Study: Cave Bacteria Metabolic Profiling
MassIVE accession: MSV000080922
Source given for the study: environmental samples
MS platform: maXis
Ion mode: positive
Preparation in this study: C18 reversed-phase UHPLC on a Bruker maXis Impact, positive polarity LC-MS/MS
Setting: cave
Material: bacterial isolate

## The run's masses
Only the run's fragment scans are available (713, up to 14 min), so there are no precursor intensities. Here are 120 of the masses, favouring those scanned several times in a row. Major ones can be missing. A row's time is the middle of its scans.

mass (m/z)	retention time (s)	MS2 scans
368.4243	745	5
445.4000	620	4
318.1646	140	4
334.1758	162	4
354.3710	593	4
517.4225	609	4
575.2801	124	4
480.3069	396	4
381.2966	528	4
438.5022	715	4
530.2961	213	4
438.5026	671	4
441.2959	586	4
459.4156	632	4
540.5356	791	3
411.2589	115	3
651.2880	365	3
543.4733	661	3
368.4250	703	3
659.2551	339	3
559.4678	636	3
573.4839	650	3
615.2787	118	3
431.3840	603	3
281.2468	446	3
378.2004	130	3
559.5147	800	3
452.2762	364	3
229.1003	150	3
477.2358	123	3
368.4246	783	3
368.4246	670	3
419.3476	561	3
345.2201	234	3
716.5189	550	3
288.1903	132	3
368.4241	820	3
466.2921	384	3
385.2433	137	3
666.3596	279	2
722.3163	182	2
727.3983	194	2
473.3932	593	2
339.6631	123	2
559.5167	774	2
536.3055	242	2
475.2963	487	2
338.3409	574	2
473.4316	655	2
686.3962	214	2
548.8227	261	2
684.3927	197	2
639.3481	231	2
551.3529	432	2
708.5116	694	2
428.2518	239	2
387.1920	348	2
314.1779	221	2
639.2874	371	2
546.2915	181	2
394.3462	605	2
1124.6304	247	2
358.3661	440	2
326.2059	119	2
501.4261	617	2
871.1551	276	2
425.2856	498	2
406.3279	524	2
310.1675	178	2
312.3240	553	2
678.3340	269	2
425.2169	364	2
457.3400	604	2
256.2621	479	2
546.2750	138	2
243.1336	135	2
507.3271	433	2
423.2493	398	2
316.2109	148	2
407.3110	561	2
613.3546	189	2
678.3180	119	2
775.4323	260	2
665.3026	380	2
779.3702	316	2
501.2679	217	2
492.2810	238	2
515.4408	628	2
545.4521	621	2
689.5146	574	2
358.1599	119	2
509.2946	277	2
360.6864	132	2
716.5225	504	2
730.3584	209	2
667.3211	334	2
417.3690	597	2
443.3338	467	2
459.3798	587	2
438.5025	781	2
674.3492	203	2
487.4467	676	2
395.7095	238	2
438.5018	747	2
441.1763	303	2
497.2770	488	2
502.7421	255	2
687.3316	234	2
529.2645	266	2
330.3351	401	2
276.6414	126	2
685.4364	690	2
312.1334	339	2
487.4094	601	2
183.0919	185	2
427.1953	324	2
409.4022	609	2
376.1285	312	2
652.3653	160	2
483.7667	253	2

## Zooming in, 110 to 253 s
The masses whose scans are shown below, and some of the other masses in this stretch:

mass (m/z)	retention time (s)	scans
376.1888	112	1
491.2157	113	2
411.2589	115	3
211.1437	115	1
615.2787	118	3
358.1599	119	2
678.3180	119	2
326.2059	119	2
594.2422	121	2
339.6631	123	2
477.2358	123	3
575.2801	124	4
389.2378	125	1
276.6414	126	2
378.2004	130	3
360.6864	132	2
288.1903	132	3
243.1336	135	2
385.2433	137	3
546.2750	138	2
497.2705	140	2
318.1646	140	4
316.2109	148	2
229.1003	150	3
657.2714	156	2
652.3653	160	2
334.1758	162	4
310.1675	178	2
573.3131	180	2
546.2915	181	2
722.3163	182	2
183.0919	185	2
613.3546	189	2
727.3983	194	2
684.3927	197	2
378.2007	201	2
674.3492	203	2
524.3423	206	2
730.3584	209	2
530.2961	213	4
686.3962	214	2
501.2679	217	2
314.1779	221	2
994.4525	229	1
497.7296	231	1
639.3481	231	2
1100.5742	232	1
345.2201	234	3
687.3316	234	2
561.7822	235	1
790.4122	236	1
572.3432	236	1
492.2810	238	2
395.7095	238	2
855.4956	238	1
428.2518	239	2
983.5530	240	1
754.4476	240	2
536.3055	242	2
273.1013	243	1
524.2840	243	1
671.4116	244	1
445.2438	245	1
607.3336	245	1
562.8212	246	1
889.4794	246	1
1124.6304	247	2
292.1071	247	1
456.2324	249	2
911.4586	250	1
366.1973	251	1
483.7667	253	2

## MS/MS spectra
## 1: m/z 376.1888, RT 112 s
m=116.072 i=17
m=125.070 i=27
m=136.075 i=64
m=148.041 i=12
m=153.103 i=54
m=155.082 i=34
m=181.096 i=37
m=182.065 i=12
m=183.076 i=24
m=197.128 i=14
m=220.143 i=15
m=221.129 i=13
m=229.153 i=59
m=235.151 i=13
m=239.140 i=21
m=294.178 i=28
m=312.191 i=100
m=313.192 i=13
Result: Ion formula probably C19H26N3O5+. A better scan would help confirm this. (p = 0.90).
Peaks: 116.072 C5H10NO2+; 125.070 C6H9N2O+; 136.075 C8H10NO+; 148.041 C8H6NO2+; 153.103 C8H13N2O+; 155.082 C7H11N2O2+; 181.096 C9H13N2O2+ (loss of C10H13NO3); 183.076 C8H11N2O3+ (loss of C11H15NO2); 197.128 C10H17N2O2+ (loss of C9H9NO3); 220.143 C12H18N3O+ (loss of C7H8O4); 221.129 C12H17N2O2+ (loss of C7H9NO3); 229.153 C11H21N2O3+ (loss of C8H5NO2); 235.151 C18H19+ (loss of CH7N3O5); 239.140 C12H19N2O3+ (loss of C7H7NO2); 294.178 C15H24N3O3+ (loss of C4H2O2)

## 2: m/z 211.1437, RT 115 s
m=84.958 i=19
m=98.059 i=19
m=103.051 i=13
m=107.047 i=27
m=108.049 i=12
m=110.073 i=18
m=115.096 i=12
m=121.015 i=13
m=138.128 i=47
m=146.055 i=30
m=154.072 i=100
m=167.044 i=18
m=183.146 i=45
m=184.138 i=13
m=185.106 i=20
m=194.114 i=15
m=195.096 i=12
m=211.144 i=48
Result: [M+H]+ of C11H18N2O2; a weak lead is Cyclo(proline-leucine), CC(C)CC1NC(=O)C2CCCN2C1=O or something close to it. Some main peaks are unassigned, so the spectrum may be mixed.

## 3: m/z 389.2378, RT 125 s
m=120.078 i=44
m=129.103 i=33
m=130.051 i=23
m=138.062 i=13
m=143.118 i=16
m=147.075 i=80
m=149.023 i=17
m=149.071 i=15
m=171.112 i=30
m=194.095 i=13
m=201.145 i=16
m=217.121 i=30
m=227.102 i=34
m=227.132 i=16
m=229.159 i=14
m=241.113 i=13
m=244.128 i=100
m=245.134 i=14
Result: Ion formula probably C17H33N4O6+. A better scan would help confirm this. (p = 0.69).
Peaks: 129.103 C6H13N2O+; 130.051 C5H8NO3+; 143.118 C7H15N2O+; 147.075 C5H11N2O3+; 149.023 C8H5O3+; 149.071 C8H9N2O+; 171.112 C8H15N2O2+; 194.095 C14H12N+; 227.102 C10H15N2O4+ (loss of C7H18N2O2); 241.113 C6H17N4O6+ (loss of C11H16); 244.128 C10H18N3O4+ (loss of C7H15NO2)

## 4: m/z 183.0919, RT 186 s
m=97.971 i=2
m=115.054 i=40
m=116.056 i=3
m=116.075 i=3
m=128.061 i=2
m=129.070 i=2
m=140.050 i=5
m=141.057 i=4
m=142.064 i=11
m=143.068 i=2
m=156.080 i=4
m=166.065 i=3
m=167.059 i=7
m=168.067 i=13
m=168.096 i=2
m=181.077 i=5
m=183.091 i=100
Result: [M+H]+ of C12H10N2, probably Harman, Cc1nccc2c1[nH]c1ccccc12. (p = 0.89). Likely class: Harmala alkaloids.
Chance of each structure for C12H10N2 [M+H]+: Harman, Cc1nccc2c1[nH]c1ccccc12: 0.89; not listed: 0.11
Peaks: 115.054 C9H7+ (loss of C3H4N2); 129.070 C10H9+ (loss of C2H2N2); 140.050 C10H6N+ (loss of C2H5N); 142.064 C10H8N+ (loss of C2H3N); 156.080 C11H10N+ (loss of HCN); 166.065 C12H8N+ (loss of NH3); 167.059 C11H7N2+ (loss of CH4); 183.091 C12H11N2+ precursor

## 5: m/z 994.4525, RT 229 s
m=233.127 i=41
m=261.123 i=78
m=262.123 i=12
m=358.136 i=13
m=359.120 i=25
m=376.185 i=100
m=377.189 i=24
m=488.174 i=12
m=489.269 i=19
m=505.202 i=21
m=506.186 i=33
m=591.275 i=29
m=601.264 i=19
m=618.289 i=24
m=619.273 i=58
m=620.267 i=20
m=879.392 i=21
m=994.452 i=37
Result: Ion formula probably C47H64N9O15+. (p = 0.61)

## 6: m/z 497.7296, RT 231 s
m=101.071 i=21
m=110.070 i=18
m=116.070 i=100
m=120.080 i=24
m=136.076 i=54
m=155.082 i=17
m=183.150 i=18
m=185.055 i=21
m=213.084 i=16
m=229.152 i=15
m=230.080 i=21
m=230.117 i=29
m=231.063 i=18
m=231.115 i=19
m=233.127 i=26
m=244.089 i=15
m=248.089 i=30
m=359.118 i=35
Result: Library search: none. No formula scored well. Fragments with one fitting formula: 116.070 C5H10NO2+, 101.071 C4H9N2O+.

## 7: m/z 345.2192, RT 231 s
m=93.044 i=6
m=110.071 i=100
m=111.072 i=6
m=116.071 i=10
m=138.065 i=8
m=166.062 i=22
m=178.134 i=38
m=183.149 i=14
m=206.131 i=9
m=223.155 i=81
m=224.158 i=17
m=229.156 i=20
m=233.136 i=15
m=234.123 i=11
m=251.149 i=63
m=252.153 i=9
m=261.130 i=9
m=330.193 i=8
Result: Probably not a sample metabolite as such: magnesium adduct ion, MgC13H34N2O5Na+. (p = 0.51)

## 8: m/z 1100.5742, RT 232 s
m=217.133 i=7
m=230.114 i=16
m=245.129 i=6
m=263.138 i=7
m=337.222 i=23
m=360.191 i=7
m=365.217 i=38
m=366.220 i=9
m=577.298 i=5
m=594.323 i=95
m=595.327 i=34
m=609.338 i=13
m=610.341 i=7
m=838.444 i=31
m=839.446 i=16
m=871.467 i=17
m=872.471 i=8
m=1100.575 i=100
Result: The ion is C55H78N11O13+. (p = 0.98). Likely class: Carboxylic acids and derivatives.
Peaks: 217.133 C13H17N2O+; 1100.575 C55H78N11O13+ precursor

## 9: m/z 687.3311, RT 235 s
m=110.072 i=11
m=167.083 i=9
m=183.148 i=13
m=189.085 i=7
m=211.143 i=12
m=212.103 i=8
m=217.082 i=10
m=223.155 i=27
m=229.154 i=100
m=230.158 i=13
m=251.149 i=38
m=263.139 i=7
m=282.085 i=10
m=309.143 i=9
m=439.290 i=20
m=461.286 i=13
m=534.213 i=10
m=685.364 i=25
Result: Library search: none. No formula scored well.

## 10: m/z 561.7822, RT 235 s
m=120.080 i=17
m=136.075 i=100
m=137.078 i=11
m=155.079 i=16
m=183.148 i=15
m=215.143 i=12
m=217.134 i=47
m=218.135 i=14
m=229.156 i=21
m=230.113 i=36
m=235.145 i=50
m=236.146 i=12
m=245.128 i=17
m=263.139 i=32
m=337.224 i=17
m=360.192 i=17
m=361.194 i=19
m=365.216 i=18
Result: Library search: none. No formula scored well.

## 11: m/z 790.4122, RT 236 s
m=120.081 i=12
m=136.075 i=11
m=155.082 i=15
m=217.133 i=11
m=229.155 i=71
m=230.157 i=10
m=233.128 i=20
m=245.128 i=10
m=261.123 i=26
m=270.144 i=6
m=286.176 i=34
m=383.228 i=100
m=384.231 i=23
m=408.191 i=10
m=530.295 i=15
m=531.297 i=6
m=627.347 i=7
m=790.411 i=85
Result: [M+H]+ of C41H55N7O9; probably CCC(C)C(NC(=O)C1CCCN1C(=O)CNC(=O)C1CCCN1C(=O)C(Cc1ccccc1)NC(=O)C1CCCN1C(=O)C(N)Cc1ccc(O)cc1)C(=O)O or a near isomer. (p = 0.73).
Peaks: 120.081 C8H10N+; 136.075 C8H10NO+; 155.082 C7H11N2O2+; 217.133 C13H17N2O+; 229.155 C11H21N2O3+; 233.128 C13H17N2O2+; 245.128 C14H17N2O2+; 261.123 C14H17N2O3+; 790.411 C41H56N7O9+ precursor

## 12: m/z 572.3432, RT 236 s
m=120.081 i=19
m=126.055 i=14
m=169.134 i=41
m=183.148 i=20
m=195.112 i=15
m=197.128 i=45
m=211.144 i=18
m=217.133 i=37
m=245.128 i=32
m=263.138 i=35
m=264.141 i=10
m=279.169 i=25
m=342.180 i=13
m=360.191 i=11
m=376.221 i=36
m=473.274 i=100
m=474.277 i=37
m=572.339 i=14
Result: [M+H]+ of C30H45N5O6; a weak lead is CC(C)CC(NC(=O)C(Cc1ccccc1)NC(=O)C1CCCN1C(=O)C1CCCN1C(=O)C(N)C(C)C)C(=O)O or something close to it. (p = 0.53). Likely class: Polypeptides.
Peaks: 120.081 C8H10N+; 126.055 C6H8NO2+; 169.134 C9H17N2O+; 183.148 C10H19N2O+; 195.112 C10H15N2O2+; 197.128 C10H17N2O2+; 211.144 C11H19N2O2+; 217.133 C13H17N2O+; 245.128 C14H17N2O2+; 263.138 C14H19N2O3+; 473.274 C25H37N4O5+ (loss of C5H9NO); 572.339 C30H46N5O6+ precursor

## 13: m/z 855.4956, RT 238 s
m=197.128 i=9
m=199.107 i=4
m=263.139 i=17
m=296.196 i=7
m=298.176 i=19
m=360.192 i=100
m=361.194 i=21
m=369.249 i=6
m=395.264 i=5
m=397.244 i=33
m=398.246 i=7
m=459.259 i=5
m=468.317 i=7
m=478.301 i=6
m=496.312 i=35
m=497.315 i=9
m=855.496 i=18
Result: [M+H]+ of C43H66N8O10; a weak lead is CC(C)C(NC(=O)C(NC(=O)C1CCCN1C(=O)C(N)C(C)O)C(C)C)C(=O)NC(C(=O)N1CCCC1C(=O)N1CCCC1C(=O)NC(Cc1ccccc1)C(=O)O)C(C)C or something close to it. (p = 0.61). Likely class: Polypeptides.
Peaks: 197.128 C10H17N2O2+; 855.496 C43H67N8O10+ precursor

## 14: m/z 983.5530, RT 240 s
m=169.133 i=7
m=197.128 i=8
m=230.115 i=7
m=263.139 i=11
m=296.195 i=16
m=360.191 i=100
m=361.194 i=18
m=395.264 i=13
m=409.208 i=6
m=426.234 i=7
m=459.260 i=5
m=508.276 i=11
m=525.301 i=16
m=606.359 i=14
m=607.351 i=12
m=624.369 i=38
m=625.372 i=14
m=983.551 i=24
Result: Ion C48H75N10O12+, likely [M+H]+ of C48H74N10O12; structure open. (p = 0.75).
Peaks: 169.133 C9H17N2O+; 983.551 C48H75N10O12+ precursor

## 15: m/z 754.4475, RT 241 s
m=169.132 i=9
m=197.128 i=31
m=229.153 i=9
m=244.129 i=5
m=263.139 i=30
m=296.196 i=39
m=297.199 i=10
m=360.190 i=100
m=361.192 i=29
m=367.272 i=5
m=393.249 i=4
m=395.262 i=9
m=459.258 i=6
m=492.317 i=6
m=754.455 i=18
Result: Ion C39H60N7O8+, likely [M+H]+ of C39H59N7O8; structure open. (p = 0.87). Likely class: Polypeptides.
Chance of each structure for C39H59N7O8 [M+H]+: CC(C)C(N)C(=O)N1CCCC1C(=O)NC(C(=O)NC(C(=O)N1CCCC1C(=O)N1CCCC1C(=O)NC(Cc1ccccc1)C(=O)O)C(C)C)C(C)C (in silico): 0.12; not listed: 0.88
Peaks: 197.128 C10H17N2O2+; 229.153 C11H21N2O3+; 263.139 C14H19N2O3+; 754.455 C39H60N7O8+ precursor

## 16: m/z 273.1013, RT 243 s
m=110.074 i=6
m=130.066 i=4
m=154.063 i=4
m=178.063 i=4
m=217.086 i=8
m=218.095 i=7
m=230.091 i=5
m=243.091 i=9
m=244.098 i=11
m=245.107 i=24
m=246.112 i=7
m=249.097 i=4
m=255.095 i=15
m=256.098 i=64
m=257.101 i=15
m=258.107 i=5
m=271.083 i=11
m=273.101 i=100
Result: Ion C18H13N2O+, likely [M+H]+ of C18H12N2O; structure open. (p = 0.88).
Chance of each structure for C18H12N2O [M+H]+: 5,7-dihydroindolo[2,3-b]carbazol-6-ol, Oc1c2[nH]c3ccccc3c2cc2c1[nH]c1ccccc12: 0.34; 3-(quinolin-4-ylmethylidene)-1H-indol-2-one, O=C1Nc2ccccc2C1=Cc1ccnc2ccccc12: 0.08; not listed: 0.58
Peaks: 130.066 C9H8N+ (loss of C9H5NO); 154.063 C11H8N+ (loss of C7H5NO); 218.095 C16H12N+ (loss of C2HNO); 243.091 C17H11N2+ (loss of CH2O); 245.107 C17H13N2+ (loss of CO); 255.095 C18H11N2+ (loss of H2O); 273.101 C18H13N2O+ precursor

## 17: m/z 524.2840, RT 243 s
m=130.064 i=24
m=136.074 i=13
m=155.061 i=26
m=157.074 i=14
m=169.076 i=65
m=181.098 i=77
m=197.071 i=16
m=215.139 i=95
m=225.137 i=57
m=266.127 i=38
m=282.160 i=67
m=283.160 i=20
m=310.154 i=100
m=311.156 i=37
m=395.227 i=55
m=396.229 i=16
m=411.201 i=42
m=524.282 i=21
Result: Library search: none. No formula scored well.

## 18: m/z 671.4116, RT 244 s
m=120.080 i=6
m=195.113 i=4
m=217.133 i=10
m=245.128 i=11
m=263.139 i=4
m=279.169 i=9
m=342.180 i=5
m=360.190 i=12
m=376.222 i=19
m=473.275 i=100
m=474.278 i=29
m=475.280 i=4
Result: [M+H]+ of C35H54N6O7; a weak lead is CC(C)CC(NC(=O)C(Cc1ccccc1)NC(=O)C1CCCN1C(=O)C1CCCN1C(=O)C(NC(=O)C(N)C(C)C)C(C)C)C(=O)O or something close to it. (p = 0.58). Likely class: Polypeptides.
Peaks: 120.080 C8H10N+; 195.113 C10H15N2O2+; 217.133 C13H17N2O+; 245.128 C14H17N2O2+; 263.139 C14H19N2O3+

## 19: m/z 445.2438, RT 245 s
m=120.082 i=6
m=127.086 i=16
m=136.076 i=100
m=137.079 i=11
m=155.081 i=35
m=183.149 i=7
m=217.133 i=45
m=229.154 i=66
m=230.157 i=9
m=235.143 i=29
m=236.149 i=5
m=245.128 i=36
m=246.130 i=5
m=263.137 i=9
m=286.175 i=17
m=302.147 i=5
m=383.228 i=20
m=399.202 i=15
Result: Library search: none. Candidate ion formulas, none certain: C23H33N4O5+, score 0.11. Mass differences fit C2H6O to 399.202.

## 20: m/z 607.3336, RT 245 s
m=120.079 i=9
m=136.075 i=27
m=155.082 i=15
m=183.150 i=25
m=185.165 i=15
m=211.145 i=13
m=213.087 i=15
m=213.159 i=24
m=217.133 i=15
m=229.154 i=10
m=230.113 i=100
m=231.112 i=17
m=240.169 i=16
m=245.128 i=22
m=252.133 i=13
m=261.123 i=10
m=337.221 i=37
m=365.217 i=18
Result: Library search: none. No formula scored well.

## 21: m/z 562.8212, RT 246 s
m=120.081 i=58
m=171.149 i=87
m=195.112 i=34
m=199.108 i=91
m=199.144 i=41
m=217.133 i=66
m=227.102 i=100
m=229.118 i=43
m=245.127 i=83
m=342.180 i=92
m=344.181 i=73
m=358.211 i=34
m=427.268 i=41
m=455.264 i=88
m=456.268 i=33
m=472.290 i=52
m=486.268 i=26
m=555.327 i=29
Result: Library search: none. No formula scored well.

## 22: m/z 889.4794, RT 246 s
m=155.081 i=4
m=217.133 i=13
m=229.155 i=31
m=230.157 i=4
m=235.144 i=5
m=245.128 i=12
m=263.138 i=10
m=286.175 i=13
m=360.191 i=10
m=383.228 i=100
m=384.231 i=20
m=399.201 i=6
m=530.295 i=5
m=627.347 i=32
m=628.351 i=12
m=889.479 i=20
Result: [M+H]+ of C46H64N8O10; a weak lead is CCC(C)C(NC(=O)C1CCCN1C(=O)CNC(=O)C1CCCN1C(=O)C(Cc1ccccc1)NC(=O)C1CCCN1C(=O)C(Cc1ccc(O)cc1)NC(=O)C(N)C(C)C)C(=O)O or something close to it. (p = 0.51). Likely class: Carboxylic acids and derivatives.
Chance of each structure for C46H64N8O10 [M+H]+: CCC(C)C(NC(=O)C1CCCN1C(=O)CNC(=O)C1CCCN1C(=O)C(Cc1ccccc1)NC(=O)C1CCCN1C(=O)C(Cc1ccc(O)cc1)NC(=O)C(N)C(C)C)C(=O)O: 0.38; not listed: 0.62
Peaks: 155.081 C7H11N2O2+; 217.133 C13H17N2O+; 889.479 C46H65N8O10+ precursor

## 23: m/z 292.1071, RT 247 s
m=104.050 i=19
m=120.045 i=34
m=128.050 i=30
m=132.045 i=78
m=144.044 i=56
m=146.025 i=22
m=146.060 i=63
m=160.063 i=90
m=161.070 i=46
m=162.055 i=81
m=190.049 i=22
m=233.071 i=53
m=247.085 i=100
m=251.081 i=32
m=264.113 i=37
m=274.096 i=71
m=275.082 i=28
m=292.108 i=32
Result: Ion formula probably C17H14N3O2+. (p = 0.83).
Peaks: 104.050 C7H6N+ (loss of C10H8N2O2); 120.045 C7H6NO+ (loss of C10H8N2O); 128.050 C9H6N+ (loss of C8H8N2O2); 132.045 C8H6NO+ (loss of C9H8N2O); 144.044 C9H6NO+ (loss of C8H8N2O); 146.060 C9H8NO+ (loss of C8H6N2O); 161.070 C9H9N2O+ (loss of C8H5NO); 162.055 C9H8NO2+ (loss of C8H6N2); 233.071 C15H9N2O+ (loss of C2H5NO); 247.085 C16H11N2O+ (loss of CH3NO); 251.081 C15H11N2O2+ (loss of C2H3N); 264.113 C16H14N3O+ (loss of CO); 274.096 C17H12N3O+ (loss of H2O); 275.082 C17H11N2O2+ (loss of NH3); 292.108 C17H14N3O2+ precursor

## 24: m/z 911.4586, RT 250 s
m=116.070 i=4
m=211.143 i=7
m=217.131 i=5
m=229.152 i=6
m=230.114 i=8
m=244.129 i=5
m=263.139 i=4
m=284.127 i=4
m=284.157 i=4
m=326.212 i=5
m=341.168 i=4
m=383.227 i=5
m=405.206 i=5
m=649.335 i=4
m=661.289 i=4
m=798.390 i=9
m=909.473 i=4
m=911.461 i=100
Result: Appears at about the same time as scan 22, and the two masses fit one molecule, C46H64N8O10, as [M+H]+ there and [M+Na]+ here. So this ion is probably C46H64N8NaO10+.

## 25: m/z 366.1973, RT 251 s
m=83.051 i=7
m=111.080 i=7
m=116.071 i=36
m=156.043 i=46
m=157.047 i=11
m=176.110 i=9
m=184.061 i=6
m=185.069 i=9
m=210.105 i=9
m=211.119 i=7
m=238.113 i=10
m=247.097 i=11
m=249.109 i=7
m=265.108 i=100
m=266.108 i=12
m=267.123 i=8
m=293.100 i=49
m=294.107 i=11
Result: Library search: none. No formula scored well. Fragments with one fitting formula: 116.071 C5H10NO2+, 83.051 C5H7O+.

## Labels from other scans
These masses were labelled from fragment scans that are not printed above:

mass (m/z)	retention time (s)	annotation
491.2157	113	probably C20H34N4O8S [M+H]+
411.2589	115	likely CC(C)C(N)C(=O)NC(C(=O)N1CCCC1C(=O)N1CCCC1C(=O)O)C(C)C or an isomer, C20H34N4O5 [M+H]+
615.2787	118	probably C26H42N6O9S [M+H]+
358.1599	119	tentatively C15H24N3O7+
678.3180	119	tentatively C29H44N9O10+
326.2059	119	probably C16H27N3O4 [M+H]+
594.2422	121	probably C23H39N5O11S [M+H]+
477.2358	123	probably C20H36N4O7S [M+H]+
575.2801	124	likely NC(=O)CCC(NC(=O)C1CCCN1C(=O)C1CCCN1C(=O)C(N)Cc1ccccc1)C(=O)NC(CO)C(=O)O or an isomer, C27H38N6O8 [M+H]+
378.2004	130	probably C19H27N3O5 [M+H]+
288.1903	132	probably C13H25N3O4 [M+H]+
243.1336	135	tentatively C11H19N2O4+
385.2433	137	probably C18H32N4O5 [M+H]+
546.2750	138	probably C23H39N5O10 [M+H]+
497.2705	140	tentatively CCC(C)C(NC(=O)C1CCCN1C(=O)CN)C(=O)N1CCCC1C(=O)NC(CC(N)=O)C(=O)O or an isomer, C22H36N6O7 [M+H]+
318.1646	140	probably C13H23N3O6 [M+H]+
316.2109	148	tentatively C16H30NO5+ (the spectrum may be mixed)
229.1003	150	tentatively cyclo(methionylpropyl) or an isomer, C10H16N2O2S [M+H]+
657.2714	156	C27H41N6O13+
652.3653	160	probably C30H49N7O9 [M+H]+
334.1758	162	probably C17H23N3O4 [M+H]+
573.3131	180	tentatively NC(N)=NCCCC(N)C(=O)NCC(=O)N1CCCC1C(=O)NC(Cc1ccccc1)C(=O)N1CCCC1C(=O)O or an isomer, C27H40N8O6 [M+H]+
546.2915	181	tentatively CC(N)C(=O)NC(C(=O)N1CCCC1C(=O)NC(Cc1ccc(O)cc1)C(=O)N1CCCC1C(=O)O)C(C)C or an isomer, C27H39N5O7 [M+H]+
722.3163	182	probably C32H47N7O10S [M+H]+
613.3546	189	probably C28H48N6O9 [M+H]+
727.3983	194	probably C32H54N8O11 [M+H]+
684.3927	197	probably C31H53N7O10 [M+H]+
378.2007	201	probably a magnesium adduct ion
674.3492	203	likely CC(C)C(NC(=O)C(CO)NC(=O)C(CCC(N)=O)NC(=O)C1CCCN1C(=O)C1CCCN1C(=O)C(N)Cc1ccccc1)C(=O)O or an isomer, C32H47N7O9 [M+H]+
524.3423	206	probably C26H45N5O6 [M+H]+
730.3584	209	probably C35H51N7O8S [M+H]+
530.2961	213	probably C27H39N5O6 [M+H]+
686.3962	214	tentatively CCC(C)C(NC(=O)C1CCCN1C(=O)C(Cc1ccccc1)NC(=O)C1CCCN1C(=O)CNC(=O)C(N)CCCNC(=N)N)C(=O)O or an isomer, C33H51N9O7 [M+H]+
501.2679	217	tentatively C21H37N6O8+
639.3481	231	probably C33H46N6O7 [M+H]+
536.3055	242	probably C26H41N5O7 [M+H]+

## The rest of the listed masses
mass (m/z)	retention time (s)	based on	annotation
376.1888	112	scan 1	tentatively C19H26N3O5+
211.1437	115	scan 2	tentatively Cyclo(proline-leucine) or an isomer, C11H18N2O2 [M+H]+ (the spectrum may be mixed)
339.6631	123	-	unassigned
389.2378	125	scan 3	tentatively C17H33N4O6+
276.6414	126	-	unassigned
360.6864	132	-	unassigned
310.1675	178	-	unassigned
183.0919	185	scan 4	likely Harman, C12H10N2 [M+H]+
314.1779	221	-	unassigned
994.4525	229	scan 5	tentatively C47H64N9O15+
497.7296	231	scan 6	unassigned
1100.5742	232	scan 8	C55H78N11O13+
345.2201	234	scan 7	probably a magnesium adduct ion
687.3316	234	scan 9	unassigned
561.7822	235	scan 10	unassigned
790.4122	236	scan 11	likely CCC(C)C(NC(=O)C1CCCN1C(=O)CNC(=O)C1CCCN1C(=O)C(Cc1ccccc1)NC(=O)C1CCCN1C(=O)C(N)Cc1ccc(O)cc1)C(=O)O or an isomer, C41H55N7O9 [M+H]+
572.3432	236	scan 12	tentatively CC(C)CC(NC(=O)C(Cc1ccccc1)NC(=O)C1CCCN1C(=O)C1CCCN1C(=O)C(N)C(C)C)C(=O)O or an isomer, C30H45N5O6 [M+H]+
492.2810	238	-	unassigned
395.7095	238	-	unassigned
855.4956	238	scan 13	tentatively CC(C)C(NC(=O)C(NC(=O)C1CCCN1C(=O)C(N)C(C)O)C(C)C)C(=O)NC(C(=O)N1CCCC1C(=O)N1CCCC1C(=O)NC(Cc1ccccc1)C(=O)O)C(C)C or an isomer, C43H66N8O10 [M+H]+
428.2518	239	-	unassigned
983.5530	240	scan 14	probably C48H74N10O12 [M+H]+
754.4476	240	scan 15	probably C39H59N7O8 [M+H]+
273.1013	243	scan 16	probably C18H12N2O [M+H]+
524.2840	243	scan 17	unassigned
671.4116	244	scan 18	tentatively CC(C)CC(NC(=O)C(Cc1ccccc1)NC(=O)C1CCCN1C(=O)C1CCCN1C(=O)C(NC(=O)C(N)C(C)C)C(C)C)C(=O)O or an isomer, C35H54N6O7 [M+H]+
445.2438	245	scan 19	unassigned
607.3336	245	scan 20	unassigned
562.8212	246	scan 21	unassigned
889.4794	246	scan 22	tentatively CCC(C)C(NC(=O)C1CCCN1C(=O)CNC(=O)C1CCCN1C(=O)C(Cc1ccccc1)NC(=O)C1CCCN1C(=O)C(Cc1ccc(O)cc1)NC(=O)C(N)C(C)C)C(=O)O or an isomer, C46H64N8O10 [M+H]+
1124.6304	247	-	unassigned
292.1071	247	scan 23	tentatively C17H14N3O2+
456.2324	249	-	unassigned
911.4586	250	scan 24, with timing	probably [M+Na]+ of the molecule that gives 889.4794 (C46H64N8O10)
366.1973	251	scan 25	unassigned
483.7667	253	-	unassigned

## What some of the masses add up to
- At 246 s, 2 masses probably come from one molecule, tentatively CCC(C)C(NC(=O)C1CCCN1C(=O)CNC(=O)C1CCCN1C(=O)C(Cc1ccccc1)NC(=O)C1CCCN1C(=O)C(Cc1ccc(O)cc1)NC(=O)C(N)C(C)C)C(=O)O or an isomer (C46H64N8O10): 889.4794 [M+H]+ and 911.4586 [M+Na]+.